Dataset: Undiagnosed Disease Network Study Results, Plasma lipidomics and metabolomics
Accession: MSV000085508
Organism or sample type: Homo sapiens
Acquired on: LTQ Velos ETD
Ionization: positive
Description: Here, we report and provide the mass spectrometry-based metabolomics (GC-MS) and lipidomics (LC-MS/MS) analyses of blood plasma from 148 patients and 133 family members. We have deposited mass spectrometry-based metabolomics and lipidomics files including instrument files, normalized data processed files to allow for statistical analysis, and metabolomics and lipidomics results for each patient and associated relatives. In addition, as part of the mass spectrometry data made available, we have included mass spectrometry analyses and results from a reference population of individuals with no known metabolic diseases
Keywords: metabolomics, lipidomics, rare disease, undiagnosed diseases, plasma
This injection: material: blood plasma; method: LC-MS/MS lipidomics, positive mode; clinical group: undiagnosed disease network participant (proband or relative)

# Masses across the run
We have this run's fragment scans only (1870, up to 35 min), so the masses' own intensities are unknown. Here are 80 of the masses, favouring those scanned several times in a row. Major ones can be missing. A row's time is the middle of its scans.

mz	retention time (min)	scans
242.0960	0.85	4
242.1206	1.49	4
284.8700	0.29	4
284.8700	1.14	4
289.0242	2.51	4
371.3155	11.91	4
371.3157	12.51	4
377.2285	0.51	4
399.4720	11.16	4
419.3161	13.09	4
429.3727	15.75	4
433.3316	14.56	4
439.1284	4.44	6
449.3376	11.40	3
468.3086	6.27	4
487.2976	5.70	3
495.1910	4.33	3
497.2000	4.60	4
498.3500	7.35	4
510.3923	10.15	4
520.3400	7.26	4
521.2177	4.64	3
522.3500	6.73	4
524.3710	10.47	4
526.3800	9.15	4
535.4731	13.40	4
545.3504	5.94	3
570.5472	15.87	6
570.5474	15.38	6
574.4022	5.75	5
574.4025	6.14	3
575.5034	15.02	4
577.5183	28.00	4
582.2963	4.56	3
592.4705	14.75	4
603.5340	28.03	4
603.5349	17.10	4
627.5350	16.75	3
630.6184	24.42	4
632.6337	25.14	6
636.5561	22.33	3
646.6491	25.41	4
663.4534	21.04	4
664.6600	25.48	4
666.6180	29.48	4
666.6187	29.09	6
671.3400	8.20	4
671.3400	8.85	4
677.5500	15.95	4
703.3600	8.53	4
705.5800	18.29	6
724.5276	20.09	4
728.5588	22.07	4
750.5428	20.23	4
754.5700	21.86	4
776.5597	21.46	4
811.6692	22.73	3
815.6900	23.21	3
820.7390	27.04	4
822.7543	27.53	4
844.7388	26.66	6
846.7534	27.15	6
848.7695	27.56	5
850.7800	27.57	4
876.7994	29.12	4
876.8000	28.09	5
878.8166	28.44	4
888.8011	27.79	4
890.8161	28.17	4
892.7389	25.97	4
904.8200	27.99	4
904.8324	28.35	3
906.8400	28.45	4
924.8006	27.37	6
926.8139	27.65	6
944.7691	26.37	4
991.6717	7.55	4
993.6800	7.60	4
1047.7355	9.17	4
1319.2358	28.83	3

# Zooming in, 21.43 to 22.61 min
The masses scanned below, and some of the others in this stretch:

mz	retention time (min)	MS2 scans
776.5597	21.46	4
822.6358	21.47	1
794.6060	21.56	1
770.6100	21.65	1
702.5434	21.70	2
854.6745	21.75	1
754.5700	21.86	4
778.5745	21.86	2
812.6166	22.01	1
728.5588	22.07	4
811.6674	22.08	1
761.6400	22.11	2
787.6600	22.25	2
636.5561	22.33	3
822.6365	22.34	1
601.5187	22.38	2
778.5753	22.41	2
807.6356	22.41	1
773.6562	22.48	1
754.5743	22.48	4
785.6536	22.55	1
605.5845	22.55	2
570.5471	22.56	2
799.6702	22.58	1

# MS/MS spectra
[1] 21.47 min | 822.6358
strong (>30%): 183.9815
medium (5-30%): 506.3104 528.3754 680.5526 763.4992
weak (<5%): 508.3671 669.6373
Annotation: Tentative composition C48H89NO7P+. A better scan would help confirm this. Much of the strong signal is not assigned to this ion.

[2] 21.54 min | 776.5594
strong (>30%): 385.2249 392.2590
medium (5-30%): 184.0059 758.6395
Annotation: Tentative composition C45H79NO7P+. Confidence 0.83. Likely class: Glycerophospholipids. A better scan would help confirm this.
Assigned peaks:
385.2249 C23H31NO4+•
392.2590 C26H34NO2+

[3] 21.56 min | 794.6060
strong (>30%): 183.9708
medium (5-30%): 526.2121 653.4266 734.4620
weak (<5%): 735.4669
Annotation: Tentative composition C46H85NO7P+. Much of the strong signal is not assigned to this ion.

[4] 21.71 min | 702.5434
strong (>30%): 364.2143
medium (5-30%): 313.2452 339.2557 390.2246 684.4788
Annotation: Ion formula C39H77NO7P+; adduct and structure open. A better scan would help confirm this.

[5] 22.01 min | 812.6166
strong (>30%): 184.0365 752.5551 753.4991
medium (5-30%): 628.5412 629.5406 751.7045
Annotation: Ion formula C46H87NO8P+; adduct and structure open.

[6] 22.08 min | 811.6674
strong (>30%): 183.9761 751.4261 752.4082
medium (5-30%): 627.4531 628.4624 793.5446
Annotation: Tentative composition C47H92N2O6P+. A better scan would help confirm this. Much of the strong signal is not assigned to this ion.

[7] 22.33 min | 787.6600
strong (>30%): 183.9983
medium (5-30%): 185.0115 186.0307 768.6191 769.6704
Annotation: Tentative composition C45H90N2O6P+. What was isolated is the M+2 isotope of that ion.

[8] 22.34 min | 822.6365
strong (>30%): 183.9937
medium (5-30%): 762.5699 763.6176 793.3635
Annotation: Tentative composition C48H89NO7P+. A better scan would help confirm this.

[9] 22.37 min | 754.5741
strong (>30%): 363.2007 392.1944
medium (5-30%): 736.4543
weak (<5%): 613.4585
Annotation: Ion formula C43H81NO7P+; adduct and structure open. A better scan would help confirm this.

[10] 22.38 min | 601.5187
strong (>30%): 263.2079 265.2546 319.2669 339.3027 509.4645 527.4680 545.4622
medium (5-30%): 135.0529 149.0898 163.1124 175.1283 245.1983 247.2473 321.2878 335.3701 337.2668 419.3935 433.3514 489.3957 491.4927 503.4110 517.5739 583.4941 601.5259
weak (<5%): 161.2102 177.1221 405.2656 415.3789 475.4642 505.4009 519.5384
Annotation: Tentative composition C39H69O4+. A better scan would help confirm this. Much of the strong signal is not assigned to this ion.

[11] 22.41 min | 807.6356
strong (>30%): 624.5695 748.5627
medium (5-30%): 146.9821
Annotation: Tentatively the lipid SM 40:2;O2 (C45H89N2O6P, [M+Na]+). Confidence 0.51.
Assigned peaks:
146.9821 C2H5NaO4P+
748.5627 C42H80NNaO6P+ loss of C3H9N

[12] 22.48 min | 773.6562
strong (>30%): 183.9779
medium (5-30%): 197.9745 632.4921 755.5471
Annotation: Tentative composition C44H90N2O6P+. A better scan would help confirm this.

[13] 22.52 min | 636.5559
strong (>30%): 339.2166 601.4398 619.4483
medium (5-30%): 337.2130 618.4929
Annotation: Tentative composition C39H74NO5+. A better scan would help confirm this. Much of the strong signal is not assigned to this ion.

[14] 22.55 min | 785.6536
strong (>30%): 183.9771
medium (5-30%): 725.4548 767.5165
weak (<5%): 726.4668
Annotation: Tentative composition C45H90N2O6P+. Much of the strong signal is not assigned to this ion.

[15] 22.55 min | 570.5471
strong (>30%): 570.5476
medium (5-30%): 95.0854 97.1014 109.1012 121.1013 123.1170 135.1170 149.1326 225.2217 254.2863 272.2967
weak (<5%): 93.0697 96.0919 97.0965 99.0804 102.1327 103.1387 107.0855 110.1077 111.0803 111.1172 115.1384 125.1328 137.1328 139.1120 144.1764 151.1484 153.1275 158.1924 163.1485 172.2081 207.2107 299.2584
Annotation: Low-mass fragments fit 163.1485 C12H19+, 151.1484 C11H19+, 149.1326 C11H17+, 139.1120 C9H15O+, 137.1328 C10H17+, 135.1170 C10H15+, 125.1328 C9H17+, 123.1170 C9H15+, 121.1013 C9H13+, 111.1172 C8H15+, 111.0803 C7H11O+, 109.1012 C8H13+, 107.0855 C8H11+, 99.0804 C6H11O+, 97.1014 C7H13+, 95.0854 C7H11+, 93.0697 C7H9+. Formula: undetermined. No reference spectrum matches.

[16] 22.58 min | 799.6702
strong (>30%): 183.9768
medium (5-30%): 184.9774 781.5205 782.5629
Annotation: Ion formula C46H92N2O6P+; adduct and structure open. A better scan would help confirm this.

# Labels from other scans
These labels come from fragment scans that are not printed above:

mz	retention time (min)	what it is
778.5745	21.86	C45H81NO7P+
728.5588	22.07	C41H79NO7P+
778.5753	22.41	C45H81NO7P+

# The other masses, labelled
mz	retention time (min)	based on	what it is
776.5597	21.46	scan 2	tentatively C45H79NO7P+
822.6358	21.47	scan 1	tentatively C48H89NO7P+ (the spectrum may be mixed)
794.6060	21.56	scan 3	tentatively C46H85NO7P+ (the spectrum may be mixed)
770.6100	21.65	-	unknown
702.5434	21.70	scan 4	probably C39H77NO7P+
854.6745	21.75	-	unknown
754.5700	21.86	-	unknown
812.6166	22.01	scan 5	probably C46H87NO8P+
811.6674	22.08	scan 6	tentatively C47H92N2O6P+ (the spectrum may be mixed)
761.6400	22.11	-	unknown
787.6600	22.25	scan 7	perhaps an isotope peak of C45H90N2O6P+
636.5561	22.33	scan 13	tentatively C39H74NO5+ (the spectrum may be mixed)
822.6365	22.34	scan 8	tentatively C48H89NO7P+
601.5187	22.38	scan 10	tentatively C39H69O4+ (the spectrum may be mixed)
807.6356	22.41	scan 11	tentatively SM 40:2;O2, C45H89N2O6P [M+Na]+
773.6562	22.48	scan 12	tentatively C44H90N2O6P+
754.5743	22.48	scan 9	probably C43H81NO7P+
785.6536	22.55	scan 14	tentatively C45H90N2O6P+ (the spectrum may be mixed)
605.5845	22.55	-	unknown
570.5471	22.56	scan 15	unknown
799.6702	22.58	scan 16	probably C46H92N2O6P+